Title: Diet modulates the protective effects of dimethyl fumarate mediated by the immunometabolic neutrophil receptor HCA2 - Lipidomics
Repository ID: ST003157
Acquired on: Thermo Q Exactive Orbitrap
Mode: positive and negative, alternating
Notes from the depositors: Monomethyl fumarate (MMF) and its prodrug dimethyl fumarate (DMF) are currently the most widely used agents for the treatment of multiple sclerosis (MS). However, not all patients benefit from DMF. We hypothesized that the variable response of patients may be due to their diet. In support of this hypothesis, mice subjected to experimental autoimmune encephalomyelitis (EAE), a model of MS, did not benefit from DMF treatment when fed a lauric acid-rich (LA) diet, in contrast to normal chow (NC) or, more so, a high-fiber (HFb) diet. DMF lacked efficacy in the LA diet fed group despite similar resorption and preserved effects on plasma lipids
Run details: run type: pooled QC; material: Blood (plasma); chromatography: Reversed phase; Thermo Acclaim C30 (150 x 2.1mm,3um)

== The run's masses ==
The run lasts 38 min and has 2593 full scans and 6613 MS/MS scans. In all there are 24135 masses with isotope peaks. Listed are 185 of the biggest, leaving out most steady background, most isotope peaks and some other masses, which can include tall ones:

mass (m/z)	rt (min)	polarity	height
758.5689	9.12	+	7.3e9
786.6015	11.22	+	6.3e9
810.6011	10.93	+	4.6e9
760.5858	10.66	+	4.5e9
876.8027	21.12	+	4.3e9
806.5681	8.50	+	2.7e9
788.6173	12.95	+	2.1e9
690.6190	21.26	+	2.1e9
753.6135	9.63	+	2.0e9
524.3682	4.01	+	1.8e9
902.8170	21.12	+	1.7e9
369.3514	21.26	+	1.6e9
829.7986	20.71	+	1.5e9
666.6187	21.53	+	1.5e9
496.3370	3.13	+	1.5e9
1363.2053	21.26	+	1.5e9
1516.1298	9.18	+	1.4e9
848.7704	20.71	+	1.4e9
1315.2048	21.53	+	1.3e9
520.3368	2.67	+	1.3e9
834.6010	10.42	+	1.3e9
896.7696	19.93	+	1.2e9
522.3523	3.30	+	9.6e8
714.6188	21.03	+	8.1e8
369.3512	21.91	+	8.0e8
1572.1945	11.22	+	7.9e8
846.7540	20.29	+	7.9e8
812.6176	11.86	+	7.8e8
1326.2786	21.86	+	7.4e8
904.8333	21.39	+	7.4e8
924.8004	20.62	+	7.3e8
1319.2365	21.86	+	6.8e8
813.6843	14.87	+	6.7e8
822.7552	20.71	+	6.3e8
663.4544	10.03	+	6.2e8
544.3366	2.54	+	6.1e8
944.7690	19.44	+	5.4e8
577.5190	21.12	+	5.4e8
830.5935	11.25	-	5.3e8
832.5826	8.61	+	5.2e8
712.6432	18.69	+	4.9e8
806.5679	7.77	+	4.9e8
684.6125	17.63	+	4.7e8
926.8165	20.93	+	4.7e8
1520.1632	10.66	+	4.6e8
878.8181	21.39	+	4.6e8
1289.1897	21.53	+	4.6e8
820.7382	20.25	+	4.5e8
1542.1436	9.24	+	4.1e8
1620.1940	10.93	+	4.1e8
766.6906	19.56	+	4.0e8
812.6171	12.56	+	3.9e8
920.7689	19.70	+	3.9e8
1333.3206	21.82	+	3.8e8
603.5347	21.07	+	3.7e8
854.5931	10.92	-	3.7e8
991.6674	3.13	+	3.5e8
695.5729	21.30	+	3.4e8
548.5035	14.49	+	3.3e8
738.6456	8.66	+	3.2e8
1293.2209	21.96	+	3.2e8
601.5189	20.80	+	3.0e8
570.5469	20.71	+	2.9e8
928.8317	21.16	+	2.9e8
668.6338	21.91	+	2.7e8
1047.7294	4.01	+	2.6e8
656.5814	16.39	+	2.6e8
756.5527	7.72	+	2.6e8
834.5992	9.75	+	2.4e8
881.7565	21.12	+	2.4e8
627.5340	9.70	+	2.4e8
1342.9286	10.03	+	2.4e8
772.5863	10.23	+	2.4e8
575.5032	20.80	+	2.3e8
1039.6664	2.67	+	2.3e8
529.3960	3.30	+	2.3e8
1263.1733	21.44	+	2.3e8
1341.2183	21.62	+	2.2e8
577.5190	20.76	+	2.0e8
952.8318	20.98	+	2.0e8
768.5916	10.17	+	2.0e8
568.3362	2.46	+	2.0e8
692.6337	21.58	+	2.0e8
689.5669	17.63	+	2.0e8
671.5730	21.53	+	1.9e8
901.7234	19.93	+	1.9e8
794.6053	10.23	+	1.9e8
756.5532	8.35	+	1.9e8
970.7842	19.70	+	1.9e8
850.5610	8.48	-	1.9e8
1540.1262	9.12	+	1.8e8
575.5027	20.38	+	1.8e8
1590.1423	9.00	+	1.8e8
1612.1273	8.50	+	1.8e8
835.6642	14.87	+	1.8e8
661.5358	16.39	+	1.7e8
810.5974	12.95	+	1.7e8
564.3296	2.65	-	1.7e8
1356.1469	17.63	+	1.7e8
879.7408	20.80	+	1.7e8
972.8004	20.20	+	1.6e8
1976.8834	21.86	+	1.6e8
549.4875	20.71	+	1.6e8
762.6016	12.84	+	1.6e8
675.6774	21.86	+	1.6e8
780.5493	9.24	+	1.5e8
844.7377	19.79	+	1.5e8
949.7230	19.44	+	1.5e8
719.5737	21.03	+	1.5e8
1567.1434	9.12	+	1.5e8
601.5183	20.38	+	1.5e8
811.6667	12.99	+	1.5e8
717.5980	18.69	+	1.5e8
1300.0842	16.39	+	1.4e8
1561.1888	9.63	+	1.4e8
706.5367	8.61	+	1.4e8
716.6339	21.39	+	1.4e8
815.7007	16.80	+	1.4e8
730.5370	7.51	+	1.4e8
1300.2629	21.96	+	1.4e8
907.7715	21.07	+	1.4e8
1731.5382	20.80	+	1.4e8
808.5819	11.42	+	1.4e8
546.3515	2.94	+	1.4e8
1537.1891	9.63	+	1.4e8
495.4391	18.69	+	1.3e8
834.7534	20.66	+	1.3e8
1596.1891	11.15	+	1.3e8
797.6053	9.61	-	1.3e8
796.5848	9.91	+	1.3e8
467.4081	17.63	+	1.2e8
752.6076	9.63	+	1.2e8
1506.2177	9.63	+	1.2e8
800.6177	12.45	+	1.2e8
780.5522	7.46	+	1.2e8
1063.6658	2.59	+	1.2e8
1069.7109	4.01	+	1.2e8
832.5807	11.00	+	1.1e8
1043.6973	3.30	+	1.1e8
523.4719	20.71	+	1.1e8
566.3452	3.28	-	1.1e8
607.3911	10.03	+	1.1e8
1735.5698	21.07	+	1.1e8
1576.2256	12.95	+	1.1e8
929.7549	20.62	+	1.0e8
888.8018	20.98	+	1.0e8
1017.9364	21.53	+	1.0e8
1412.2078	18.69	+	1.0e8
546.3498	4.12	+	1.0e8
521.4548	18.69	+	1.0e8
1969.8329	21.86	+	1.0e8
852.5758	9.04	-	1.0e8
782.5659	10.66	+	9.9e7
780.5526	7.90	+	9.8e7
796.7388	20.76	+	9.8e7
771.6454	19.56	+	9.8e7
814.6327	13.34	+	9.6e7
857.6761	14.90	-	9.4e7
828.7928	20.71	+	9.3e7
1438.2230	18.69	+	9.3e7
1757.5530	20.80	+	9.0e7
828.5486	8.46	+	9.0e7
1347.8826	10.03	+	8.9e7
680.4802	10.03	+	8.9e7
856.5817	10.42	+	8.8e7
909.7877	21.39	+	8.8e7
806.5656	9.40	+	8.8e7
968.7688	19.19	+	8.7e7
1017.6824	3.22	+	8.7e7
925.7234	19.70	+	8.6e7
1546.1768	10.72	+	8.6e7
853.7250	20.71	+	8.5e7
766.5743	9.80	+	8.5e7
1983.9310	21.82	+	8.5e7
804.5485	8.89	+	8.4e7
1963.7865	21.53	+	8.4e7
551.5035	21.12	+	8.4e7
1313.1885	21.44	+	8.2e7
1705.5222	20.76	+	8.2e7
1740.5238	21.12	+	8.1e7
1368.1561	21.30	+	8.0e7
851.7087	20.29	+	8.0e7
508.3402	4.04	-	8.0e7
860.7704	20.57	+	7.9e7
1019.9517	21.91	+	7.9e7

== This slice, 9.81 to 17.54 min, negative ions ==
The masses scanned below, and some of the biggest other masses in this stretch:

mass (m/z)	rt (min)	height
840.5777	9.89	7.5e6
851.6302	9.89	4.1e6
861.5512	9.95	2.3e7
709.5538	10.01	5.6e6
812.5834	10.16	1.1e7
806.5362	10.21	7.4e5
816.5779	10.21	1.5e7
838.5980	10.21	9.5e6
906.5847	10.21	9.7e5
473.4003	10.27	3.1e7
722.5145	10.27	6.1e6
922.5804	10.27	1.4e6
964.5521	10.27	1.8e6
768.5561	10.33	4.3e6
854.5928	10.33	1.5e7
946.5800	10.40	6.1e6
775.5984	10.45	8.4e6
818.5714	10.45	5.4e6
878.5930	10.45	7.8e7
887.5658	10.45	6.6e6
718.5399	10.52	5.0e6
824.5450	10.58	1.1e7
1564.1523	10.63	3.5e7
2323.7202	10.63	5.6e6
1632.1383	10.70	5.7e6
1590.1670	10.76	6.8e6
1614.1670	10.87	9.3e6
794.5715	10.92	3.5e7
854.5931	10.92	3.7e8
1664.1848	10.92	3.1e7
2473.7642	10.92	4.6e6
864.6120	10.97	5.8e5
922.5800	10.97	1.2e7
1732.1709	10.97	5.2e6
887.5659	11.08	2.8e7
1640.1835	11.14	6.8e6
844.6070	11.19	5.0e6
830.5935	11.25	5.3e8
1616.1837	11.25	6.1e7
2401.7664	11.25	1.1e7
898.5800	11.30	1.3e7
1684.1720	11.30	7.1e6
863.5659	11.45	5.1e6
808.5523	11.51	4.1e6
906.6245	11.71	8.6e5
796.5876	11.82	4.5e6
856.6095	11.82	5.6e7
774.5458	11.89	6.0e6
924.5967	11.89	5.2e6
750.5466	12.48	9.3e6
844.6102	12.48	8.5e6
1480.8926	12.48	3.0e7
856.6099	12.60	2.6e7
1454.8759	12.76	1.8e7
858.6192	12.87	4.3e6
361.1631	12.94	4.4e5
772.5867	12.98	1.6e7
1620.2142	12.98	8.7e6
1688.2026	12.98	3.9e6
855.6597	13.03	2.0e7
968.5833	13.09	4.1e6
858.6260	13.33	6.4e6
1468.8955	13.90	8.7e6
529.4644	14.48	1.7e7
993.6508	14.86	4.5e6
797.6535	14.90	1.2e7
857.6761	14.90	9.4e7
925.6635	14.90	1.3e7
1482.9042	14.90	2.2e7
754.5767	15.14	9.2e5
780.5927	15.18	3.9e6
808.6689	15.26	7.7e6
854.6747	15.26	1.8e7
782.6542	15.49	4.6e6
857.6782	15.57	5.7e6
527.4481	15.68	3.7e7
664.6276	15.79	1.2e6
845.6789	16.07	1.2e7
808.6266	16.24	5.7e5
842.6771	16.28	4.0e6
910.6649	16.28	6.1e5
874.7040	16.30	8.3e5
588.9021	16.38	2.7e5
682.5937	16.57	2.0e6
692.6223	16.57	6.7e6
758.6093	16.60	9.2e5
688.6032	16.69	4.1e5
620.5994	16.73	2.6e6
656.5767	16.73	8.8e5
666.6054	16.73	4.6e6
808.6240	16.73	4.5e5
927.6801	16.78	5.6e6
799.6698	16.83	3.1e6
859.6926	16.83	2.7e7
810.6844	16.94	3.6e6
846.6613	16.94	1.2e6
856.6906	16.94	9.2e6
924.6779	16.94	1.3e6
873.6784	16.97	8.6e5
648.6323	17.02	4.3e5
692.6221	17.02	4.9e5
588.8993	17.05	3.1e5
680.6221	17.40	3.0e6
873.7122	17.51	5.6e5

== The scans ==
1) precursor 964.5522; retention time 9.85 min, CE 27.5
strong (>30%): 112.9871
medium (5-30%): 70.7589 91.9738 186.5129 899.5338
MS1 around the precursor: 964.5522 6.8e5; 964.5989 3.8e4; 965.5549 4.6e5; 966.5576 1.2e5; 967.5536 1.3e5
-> Best ion formula, uncertain: C49H82F3NO12P-. Another ion of the same compound would help confirm this.

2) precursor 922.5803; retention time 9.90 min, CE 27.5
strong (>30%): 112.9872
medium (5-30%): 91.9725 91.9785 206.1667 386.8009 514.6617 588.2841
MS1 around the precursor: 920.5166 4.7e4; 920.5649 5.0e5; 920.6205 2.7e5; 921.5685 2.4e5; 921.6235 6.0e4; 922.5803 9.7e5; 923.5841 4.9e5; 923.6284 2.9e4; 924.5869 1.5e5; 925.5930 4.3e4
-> Best ion formula, uncertain: C48H86NNaO12P-. Another ion of the same compound would help confirm this.

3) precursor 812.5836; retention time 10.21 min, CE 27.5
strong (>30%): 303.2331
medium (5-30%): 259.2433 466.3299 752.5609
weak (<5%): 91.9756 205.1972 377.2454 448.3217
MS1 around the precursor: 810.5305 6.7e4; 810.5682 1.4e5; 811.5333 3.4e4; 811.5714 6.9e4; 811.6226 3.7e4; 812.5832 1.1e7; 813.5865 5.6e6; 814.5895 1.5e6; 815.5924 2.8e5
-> Tentatively the lipid PC O-36:4 (C44H82NO7P, [M+HCOO]-).

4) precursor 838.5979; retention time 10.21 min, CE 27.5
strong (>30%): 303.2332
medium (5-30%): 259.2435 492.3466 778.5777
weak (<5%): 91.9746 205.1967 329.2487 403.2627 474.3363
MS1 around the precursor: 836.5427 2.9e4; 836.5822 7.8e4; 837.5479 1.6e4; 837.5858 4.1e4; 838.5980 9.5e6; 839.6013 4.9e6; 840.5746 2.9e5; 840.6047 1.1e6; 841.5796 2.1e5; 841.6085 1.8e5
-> Likely formula C46H84NO7P ([M+HCOO]-, ion C47H85NO9P-). Class: Glycerophospholipids.

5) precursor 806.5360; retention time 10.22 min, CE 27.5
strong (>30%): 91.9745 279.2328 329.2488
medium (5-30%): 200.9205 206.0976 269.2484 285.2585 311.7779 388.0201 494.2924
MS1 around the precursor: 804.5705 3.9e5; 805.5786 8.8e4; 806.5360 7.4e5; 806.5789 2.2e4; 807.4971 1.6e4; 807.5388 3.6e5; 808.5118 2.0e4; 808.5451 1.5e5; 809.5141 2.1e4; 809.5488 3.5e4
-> Best ion formula, uncertain: C45H77NO9P-.
Candidates for C45H78NO9P [M-H]-, with the chance of each: CCCCCC=CCC=CCC=CCC=CCC=CCCC(=O)OCC(COP(=O)(O)OCCNC(=O)CCCCC)OC(=O)CCCCCCCCCCC, p=5%; CCCCCC=CCC=CCC=CCC=CCC=CCCC(=O)OCC(COP(=O)(O)OCCNC(=O)CCCCCCCCC)OC(=O)CCCCCCC, p=5%; CCCCCC=CCC=CCC=CCC=CCC=CCCC(=O)OCC(COP(=O)(O)OCCNC(=O)CCCCCCC)OC(=O)CCCCCCCCC, p=5%; something else, p=85%

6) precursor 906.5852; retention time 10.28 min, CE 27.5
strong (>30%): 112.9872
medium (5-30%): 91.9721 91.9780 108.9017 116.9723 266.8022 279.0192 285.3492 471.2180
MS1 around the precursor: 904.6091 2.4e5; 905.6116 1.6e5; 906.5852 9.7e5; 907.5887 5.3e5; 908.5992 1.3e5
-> Elutes with scan 4, and the two masses fit one molecule, C46H84NO7P, as [M+HCOO]- there and [M+HCOO+HCOONa]- here. So this ion is probably C48H86NNaO11P-.

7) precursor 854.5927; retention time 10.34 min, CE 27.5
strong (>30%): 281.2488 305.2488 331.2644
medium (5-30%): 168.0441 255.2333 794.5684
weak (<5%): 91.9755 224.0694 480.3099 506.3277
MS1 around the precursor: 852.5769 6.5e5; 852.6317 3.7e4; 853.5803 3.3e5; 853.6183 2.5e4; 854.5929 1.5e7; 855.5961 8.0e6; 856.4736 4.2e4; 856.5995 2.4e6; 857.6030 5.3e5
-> [M+HCOO]- of PC 38:4, C46H84NO8P (rule-based lipid annotation). Sum composition; the individual chains are not resolved.

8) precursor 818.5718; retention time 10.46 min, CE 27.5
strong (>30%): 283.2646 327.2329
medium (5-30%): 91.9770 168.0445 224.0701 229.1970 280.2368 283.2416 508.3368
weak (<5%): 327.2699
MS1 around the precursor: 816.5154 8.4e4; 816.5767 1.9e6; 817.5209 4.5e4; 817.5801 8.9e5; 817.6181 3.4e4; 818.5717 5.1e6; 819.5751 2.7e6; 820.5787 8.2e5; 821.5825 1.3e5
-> Likely formula C47H82NO8P ([M-H]-, ion C47H81NO8P-). Class: Glycerophospholipids.

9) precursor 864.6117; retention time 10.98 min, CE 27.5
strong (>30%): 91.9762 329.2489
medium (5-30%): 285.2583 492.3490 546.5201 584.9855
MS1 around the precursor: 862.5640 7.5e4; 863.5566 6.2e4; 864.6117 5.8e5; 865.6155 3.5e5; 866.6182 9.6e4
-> Ion formula C49H87NO9P-; adduct and structure open. Class: Glycerophospholipids.

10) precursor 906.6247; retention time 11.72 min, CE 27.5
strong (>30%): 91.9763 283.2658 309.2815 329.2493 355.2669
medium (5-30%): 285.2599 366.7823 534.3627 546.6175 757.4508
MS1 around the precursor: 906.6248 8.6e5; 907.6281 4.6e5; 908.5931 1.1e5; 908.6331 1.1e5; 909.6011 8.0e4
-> Lipid PC 42:6 (C50H88NO8P, [M+HCOO]-); chains and positions are not fixed.

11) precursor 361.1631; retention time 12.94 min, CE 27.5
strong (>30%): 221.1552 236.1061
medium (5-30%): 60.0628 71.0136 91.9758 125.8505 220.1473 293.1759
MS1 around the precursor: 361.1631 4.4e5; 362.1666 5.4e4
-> Likely formula C17H26O4 ([M-H+HCOONa]-, ion C18H26NaO6-). Another ion of the same compound would help confirm this.

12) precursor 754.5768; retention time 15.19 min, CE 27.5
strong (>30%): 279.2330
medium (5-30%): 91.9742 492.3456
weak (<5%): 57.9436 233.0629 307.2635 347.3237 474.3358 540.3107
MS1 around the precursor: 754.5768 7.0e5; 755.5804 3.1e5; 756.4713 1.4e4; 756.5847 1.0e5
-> Likely formula C43H82NO7P ([M-H]-, ion C43H81NO7P-). Class: Glycerophospholipids.

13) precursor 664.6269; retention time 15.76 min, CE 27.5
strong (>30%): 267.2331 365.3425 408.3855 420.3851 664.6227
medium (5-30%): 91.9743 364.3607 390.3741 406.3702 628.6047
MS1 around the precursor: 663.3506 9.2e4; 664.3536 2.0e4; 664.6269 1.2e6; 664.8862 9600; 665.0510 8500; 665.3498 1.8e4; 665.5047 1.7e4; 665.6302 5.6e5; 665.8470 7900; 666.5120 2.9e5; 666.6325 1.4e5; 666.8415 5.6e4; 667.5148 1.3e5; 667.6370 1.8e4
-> Ion formula C42H82NO4-; adduct and structure open. Class: Sphingolipids.

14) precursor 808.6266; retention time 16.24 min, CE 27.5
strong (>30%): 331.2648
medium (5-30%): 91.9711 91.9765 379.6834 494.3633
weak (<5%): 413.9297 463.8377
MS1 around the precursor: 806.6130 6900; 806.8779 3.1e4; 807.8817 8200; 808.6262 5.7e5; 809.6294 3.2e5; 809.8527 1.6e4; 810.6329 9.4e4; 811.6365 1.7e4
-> Likely formula C47H88NO7P ([M-H]-, ion C47H87NO7P-). Class: Glycerophospholipids. A better scan would help confirm this.

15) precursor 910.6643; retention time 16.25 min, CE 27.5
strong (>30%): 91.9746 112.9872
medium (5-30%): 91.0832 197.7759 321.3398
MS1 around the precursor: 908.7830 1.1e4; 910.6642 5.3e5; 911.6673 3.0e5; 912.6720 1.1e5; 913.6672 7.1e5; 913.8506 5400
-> Likely the lipid HexCer 41:1;O2 (C47H91NO8, [M+CF3COO]-). Another ion of the same compound would help confirm this.

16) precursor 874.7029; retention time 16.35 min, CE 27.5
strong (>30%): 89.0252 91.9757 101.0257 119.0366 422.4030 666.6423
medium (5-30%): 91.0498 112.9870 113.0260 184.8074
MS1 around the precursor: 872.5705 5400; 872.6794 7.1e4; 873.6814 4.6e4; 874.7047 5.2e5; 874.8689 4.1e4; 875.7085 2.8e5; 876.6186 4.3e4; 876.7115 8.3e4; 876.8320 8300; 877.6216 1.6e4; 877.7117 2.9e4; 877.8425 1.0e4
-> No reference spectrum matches. No formula scored well. Low-mass fragments fit 113.0260 C5H5O3-, 89.0252 C3H5O3-. Possible markers: 113.0260 (hexuronic acid or hexose fragment), 89.0252 (lactate).

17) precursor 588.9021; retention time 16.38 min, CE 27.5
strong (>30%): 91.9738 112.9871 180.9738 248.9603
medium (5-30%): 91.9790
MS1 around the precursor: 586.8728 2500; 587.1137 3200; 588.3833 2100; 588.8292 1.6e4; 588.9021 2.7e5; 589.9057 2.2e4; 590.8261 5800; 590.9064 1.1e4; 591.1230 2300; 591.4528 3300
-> Likely inorganic or metal-containing ion.

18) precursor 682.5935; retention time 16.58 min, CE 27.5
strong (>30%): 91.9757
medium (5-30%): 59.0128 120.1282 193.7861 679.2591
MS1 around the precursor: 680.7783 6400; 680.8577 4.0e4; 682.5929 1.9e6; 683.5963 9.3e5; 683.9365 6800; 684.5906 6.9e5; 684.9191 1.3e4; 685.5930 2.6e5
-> Ion formula C42H81ClNO3-; adduct and structure open. Another ion of the same compound would help confirm this. Some main peaks are unassigned, so the spectrum may be mixed.

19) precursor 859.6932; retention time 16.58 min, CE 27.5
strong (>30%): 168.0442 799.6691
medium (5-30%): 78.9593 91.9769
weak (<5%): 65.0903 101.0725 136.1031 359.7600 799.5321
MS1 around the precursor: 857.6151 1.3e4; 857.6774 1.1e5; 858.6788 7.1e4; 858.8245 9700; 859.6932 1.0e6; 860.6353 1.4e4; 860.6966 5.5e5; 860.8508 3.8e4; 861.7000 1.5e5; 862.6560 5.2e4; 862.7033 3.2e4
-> sphingomyelin; SM 42:1;O2; C47H95N2O6P; [M+HCOO]-. Sum composition; the individual chains are not resolved.

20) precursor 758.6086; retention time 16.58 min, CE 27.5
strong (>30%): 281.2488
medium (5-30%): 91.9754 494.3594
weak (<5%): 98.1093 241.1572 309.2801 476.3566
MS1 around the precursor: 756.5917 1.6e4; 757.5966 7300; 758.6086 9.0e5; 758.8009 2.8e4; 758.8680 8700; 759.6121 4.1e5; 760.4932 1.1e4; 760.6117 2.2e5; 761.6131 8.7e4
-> Likely formula C43H86NO7P ([M-H]-, ion C43H85NO7P-). Class: Glycerophospholipids.

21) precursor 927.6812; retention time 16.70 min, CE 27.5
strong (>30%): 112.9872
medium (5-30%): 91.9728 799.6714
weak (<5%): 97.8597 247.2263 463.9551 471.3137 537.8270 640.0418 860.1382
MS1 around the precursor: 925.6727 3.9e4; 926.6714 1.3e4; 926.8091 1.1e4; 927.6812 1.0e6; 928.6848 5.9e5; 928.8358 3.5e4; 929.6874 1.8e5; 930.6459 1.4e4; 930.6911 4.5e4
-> Appears at about the same time as scan 19, and together they fit one molecule, C47H95N2O6P, as [M+HCOO]- there and [M+HCOO+HCOONa]- here. So this ion is probably C49H97N2NaO10P-.

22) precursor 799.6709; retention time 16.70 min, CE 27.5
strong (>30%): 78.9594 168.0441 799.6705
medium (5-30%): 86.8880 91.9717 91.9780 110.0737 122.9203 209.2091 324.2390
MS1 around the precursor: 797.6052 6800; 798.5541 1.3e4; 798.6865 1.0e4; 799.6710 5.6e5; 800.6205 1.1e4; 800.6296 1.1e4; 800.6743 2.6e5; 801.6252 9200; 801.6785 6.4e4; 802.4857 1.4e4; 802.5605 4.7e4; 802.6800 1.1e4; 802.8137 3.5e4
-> Comes out with scan 19, which has this ion among its fragments, so it may be a piece formed before the scan. From this scan alone: Likely formula C46H93N2O6P ([M-H]-, ion C46H92N2O6P-).

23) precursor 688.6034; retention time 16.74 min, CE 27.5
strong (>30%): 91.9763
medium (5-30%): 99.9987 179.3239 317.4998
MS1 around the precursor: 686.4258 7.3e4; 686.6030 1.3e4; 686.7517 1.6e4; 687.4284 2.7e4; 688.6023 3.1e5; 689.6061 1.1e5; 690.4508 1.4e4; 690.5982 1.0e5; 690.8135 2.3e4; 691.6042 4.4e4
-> Ion formula C41H83ClNO4-; adduct and structure open. Another ion of the same compound would help confirm this. Some main peaks are unassigned, so the spectrum may be mixed.

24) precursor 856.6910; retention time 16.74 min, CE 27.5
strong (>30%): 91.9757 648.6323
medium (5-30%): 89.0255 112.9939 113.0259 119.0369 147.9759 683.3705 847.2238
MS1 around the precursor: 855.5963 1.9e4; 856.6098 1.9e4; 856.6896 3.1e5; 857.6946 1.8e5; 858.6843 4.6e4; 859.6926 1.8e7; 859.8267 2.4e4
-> Best ion formula, uncertain: C49H94NO10-.

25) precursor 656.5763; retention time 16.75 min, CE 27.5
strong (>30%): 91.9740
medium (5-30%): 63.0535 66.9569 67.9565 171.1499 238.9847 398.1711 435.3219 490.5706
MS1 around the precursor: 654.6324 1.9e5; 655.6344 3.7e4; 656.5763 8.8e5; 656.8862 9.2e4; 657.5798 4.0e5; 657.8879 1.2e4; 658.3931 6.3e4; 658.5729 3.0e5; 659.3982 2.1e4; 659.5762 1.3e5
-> Likely inorganic or metal-containing ion.

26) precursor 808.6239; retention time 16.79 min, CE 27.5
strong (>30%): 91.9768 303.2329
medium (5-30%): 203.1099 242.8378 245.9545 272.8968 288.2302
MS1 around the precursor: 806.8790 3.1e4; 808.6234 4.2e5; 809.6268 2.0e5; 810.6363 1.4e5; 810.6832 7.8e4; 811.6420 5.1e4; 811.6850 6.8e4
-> Likely formula C47H88NO7P ([M-H]-, ion C47H87NO7P-). Class: Glycerophospholipids. A better scan would help confirm this.

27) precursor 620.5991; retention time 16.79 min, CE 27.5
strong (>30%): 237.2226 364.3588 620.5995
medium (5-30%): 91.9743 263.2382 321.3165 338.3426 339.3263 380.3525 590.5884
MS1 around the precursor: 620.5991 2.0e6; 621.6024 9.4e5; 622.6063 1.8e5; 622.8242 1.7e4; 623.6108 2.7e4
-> [M-H]- of C40H79NO3. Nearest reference: Cer 40:1;O2; the fit is partial. Class: ceramide.

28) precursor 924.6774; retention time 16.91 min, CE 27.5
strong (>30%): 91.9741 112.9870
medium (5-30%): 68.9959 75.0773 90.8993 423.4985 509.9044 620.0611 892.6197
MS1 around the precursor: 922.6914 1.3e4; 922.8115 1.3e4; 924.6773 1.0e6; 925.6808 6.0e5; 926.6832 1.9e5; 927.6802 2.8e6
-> Appears at about the same time as scan 24, and together they fit one molecule, C48H93NO8, as [M+HCOO]- there and [M+HCOO+HCOONa]- here. From this scan alone: Tentatively the lipid HexCer 43:1;O4 (C49H95NO10, [M-H+HCOONa]-). Another ion of the same compound would help confirm this.

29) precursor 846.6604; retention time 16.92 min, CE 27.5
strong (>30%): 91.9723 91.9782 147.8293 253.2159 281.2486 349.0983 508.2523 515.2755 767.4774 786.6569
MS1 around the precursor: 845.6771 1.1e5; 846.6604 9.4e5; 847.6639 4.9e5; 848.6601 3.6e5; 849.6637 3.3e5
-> Comes out with scan 24, and the two masses fit one molecule, C48H93NO8, as [M+HCOO]- there and [M+Cl]- here. From this scan alone: Tentatively the lipid PC O-38:1 (C46H92NO7P, [M+HCOO]-). Some main peaks are unassigned, so the spectrum may be mixed.

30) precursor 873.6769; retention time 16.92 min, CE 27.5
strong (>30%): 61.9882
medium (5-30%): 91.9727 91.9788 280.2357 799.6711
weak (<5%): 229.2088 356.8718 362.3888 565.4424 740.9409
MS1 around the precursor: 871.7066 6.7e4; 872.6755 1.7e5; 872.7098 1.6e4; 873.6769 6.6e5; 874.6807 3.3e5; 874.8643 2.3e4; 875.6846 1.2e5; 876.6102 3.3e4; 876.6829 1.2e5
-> Comes out with scan 24, and the two masses fit one molecule, C48H93NO8, as [M+HCOO]- there and [M+NO3]- here. Without that clue: Best ion formula, uncertain: C49H95NO9P-. What was isolated is the M+1 isotope of that ion.

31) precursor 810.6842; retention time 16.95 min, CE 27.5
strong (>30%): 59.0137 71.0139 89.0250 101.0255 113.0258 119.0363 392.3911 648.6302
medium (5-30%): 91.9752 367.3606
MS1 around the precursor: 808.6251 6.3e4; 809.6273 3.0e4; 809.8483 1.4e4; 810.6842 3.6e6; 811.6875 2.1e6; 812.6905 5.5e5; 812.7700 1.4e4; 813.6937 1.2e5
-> This mass peaks at the same time as that of scan 24, and together they fit one molecule, C48H93NO8, as [M+HCOO]- there and [M-H]- here. That would make the ion C48H92NO8-.

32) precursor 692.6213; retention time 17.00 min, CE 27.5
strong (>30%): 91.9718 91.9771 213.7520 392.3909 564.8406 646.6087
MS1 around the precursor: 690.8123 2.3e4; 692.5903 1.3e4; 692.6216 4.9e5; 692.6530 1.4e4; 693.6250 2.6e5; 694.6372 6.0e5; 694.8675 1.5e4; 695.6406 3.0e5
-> Ion formula C43H82NO5-; adduct and structure open. Some main peaks are unassigned, so the spectrum may be mixed.

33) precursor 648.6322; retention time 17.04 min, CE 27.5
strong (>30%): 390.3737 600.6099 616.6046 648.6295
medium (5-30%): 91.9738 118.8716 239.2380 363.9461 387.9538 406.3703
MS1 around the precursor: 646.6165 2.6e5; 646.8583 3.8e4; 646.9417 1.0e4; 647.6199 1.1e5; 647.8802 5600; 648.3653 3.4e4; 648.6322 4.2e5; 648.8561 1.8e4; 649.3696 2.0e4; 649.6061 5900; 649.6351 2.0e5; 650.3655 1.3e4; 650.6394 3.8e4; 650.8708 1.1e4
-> Likely formula C42H83NO3 ([M-H]-, ion C42H82NO3-). Class: Sphingolipids.

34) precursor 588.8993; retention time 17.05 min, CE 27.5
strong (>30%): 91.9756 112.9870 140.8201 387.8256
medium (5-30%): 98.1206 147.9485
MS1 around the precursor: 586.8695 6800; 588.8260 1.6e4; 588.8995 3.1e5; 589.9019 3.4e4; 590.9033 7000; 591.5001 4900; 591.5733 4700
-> Likely inorganic or metal-containing ion.

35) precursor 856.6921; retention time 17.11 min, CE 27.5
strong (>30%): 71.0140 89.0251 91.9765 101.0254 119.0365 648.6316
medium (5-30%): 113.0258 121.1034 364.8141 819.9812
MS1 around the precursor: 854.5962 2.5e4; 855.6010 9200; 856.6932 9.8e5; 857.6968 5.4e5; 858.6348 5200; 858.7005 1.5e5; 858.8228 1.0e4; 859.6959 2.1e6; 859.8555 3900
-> Appears at about the same time as scan 28, and together they fit one molecule, C49H95NO10, as [M-H+HCOONa]- there and [M-H]- here. So this ion is probably C49H94NO10-.

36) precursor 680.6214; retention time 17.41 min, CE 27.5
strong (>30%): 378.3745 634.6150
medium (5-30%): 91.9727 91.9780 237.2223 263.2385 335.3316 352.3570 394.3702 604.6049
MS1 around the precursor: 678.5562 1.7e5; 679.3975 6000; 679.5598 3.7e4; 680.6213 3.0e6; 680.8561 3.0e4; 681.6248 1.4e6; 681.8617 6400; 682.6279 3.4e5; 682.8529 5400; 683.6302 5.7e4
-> Ion formula C42H82NO5-; adduct and structure open. Class: Sphingolipids.

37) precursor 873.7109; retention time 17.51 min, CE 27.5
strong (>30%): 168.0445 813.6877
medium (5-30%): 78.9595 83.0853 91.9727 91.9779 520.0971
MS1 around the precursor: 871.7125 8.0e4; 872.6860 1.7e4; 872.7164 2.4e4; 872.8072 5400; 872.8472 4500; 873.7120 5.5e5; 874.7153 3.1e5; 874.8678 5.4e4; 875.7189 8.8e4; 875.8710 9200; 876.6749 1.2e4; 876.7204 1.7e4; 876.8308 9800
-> Fragments are those of a sphingomyelin. Mass fits SM 43:1;O2, C48H97N2O6P, as [M+HCOO]-.

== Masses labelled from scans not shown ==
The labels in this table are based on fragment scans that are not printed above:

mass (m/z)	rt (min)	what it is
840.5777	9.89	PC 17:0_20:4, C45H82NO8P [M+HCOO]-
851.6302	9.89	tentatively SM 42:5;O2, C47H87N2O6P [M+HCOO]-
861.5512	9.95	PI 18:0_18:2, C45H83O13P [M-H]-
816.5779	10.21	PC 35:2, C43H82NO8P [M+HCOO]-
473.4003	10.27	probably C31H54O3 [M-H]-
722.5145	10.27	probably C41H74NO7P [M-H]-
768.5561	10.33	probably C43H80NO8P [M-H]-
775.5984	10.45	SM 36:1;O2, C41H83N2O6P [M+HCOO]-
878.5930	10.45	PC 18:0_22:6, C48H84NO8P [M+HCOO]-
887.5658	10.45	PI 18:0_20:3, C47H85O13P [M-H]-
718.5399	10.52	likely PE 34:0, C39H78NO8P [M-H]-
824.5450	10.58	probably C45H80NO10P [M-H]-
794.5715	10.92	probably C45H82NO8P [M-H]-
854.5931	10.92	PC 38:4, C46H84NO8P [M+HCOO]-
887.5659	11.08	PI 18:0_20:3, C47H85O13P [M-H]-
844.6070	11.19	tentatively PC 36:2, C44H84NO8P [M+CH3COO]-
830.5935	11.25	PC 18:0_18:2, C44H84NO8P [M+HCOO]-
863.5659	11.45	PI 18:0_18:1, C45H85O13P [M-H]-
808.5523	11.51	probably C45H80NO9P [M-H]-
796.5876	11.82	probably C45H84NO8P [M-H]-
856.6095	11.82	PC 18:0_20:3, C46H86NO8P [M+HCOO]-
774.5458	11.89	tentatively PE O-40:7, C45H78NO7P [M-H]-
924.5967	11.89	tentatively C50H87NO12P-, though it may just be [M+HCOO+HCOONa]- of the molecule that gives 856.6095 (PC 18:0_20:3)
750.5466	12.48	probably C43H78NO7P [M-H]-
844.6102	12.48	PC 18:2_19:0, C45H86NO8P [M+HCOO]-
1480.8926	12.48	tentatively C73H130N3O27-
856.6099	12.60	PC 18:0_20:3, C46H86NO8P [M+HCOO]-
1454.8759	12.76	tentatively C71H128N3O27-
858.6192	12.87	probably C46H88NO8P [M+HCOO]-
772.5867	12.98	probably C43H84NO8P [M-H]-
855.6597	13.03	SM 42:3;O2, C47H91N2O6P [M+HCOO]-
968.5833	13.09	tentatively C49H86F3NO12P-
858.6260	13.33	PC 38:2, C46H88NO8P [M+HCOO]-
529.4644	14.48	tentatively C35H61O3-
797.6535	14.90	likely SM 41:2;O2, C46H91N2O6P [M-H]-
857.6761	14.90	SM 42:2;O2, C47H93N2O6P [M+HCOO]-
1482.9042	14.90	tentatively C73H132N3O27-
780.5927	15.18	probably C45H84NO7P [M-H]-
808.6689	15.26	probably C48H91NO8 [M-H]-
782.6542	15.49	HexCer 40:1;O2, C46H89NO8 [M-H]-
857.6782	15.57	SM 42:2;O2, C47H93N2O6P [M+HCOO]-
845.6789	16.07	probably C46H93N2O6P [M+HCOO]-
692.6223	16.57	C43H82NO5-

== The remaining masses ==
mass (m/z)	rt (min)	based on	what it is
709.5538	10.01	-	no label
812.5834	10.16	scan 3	tentatively PC O-36:4, C44H82NO7P [M+HCOO]-
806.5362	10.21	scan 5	tentatively C45H77NO9P-
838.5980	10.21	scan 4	probably C46H84NO7P [M+HCOO]-
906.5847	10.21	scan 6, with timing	probably [M+HCOO+HCOONa]- of the molecule that gives 838.5980 (C46H84NO7P)
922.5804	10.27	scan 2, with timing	probably [M+HCOO+HCOONa]- of the molecule that gives 854.5928 (PC 38:4)
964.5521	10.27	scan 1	tentatively C49H82F3NO12P-
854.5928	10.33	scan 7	PC 38:4, C46H84NO8P [M+HCOO]-
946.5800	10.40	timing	probably [M+HCOO+HCOONa]- of the molecule that gives 878.5930 (PC 18:0_22:6)
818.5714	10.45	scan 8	probably C47H82NO8P [M-H]-
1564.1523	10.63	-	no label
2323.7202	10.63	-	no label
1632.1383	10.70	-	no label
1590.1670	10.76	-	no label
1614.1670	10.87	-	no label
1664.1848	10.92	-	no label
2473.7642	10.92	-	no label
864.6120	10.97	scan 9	C49H87NO9P-
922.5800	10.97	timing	probably [M+HCOO+HCOONa]- of the molecule that gives 854.5931 (PC 38:4)
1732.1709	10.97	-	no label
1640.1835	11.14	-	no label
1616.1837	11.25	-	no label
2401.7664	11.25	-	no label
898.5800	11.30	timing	probably [M+HCOO+HCOONa]- of the molecule that gives 830.5935 (PC 18:0_18:2)
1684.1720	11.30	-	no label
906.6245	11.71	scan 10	PC 42:6, C50H88NO8P [M+HCOO]-
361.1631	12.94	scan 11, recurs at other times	probably C17H26O4 [M-H+HCOONa]- (perhaps background, or a peak's tail)
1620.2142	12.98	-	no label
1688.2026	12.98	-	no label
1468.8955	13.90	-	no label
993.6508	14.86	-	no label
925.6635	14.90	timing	probably [M+HCOO+HCOONa]- of the molecule that gives 857.6761 (SM 42:2;O2)
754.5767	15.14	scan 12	probably C43H82NO7P [M-H]-
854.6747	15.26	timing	probably [M+HCOO]- of the molecule that gives 808.6689 (C48H91NO8)
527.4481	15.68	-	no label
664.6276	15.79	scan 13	C42H82NO4-
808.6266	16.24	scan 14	probably C47H88NO7P [M-H]-
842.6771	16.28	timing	probably [M+HCOO]- of the molecule that gives 910.6649 (likely HexCer 41:1;O2)
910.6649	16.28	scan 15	likely HexCer 41:1;O2, C47H91NO8 [M+CF3COO]-
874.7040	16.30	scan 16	no label
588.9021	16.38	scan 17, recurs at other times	probably an inorganic or metal-containing ion (perhaps background, or a peak's tail)
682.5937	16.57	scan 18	probably C42H81ClNO3- (the spectrum may be mixed)
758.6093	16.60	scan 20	probably C43H86NO7P [M-H]-
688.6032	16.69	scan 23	probably C41H83ClNO4- (the spectrum may be mixed)
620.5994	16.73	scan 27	tentatively Cer 40:1;O2 or an isomer, C40H79NO3 [M-H]-
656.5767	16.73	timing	probably [M+Cl]- of the molecule that gives 620.5994 (tentatively Cer 40:1;O2 or an isomer)
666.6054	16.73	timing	probably [M+HCOO]- of the molecule that gives 620.5994 (tentatively Cer 40:1;O2 or an isomer)
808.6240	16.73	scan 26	probably C47H88NO7P [M-H]-
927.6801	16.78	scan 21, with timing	probably [M+HCOO+HCOONa]- of the molecule that gives 859.6926 (SM 42:1;O2)
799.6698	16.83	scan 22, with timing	C46H92N2O6P-, probably an in-source fragment of the molecule that gives 859.6926 (SM 42:1;O2)
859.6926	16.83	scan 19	SM 42:1;O2, C47H95N2O6P [M+HCOO]-
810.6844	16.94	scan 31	probably C48H93NO8 [M-H]-
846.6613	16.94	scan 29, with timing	tentatively PC O-38:1, C46H92NO7P [M+HCOO]- (the spectrum may be mixed), though it may just be [M+Cl]- of the molecule that gives 810.6844 (C48H93NO8)
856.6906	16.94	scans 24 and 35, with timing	probably [M-H]- of the molecule that gives 924.6779 (tentatively HexCer 43:1;O4)
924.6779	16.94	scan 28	tentatively HexCer 43:1;O4, C49H95NO10 [M-H+HCOONa]-
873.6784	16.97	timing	probably [M+NO3]- of the molecule that gives 810.6844 (C48H93NO8)
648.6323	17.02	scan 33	probably C42H83NO3 [M-H]-
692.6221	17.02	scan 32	probably C43H82NO5- (the spectrum may be mixed)
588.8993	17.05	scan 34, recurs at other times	probably an inorganic or metal-containing ion (perhaps background, or a peak's tail)
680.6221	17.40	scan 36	C42H82NO5-
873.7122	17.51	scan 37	SM 43:1;O2, C48H97N2O6P [M+HCOO]-

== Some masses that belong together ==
- At 10.21 min, 2 masses probably come from one molecule, C46H84NO7P: 838.5980 [M+HCOO]- and 906.5847 [M+HCOO+HCOONa]-.
- At 10.33 min, 2 masses probably come from one molecule, PC 38:4 (C46H84NO8P): 854.5928 [M+HCOO]- and 922.5804 [M+HCOO+HCOONa]-.
- At 10.45 min, 2 masses probably come from one molecule, PC 18:0_22:6 (C48H84NO8P): 878.5930 [M+HCOO]- and 946.5800 [M+HCOO+HCOONa]-.
- At 10.92 min, 2 masses probably come from one molecule, PC 38:4 (C46H84NO8P): 854.5931 [M+HCOO]- and 922.5800 [M+HCOO+HCOONa]-.
- At 11.25 min, 2 masses probably come from one molecule, PC 18:0_18:2 (C44H84NO8P): 830.5935 [M+HCOO]- and 898.5800 [M+HCOO+HCOONa]-.
- At 14.90 min, 2 masses probably come from one molecule, SM 42:2;O2 (C47H93N2O6P): 857.6761 [M+HCOO]- and 925.6635 [M+HCOO+HCOONa]-.
- At 15.26 min, 2 masses probably come from one molecule, C48H91NO8: 808.6689 [M-H]- and 854.6747 [M+HCOO]-.
- At 16.28 min, 2 masses probably come from one molecule, likely HexCer 41:1;O2 (C47H91NO8): 910.6649 [M+CF3COO]- and 842.6771 [M+HCOO]-.
- At 16.73 min, 3 masses probably come from one molecule, tentatively Cer 40:1;O2 or an isomer (C40H79NO3): 620.5994 [M-H]-, 666.6054 [M+HCOO]- and 656.5767 [M+Cl]-.
- At 16.83 min, 3 masses probably come from one molecule, SM 42:1;O2 (C47H95N2O6P): 859.6926 [M+HCOO]-, 927.6801 [M+HCOO+HCOONa]- and 799.6698 fragment.
- At 16.94 min, 2 masses probably come from one molecule, tentatively HexCer 43:1;O4 (C49H95NO10): 924.6779 [M-H+HCOONa]- and 856.6906 [M-H]-.
- At 16.94 min, 2 masses probably come from one molecule, C48H93NO8: 810.6844 [M-H]- and 873.6784 [M+NO3]-.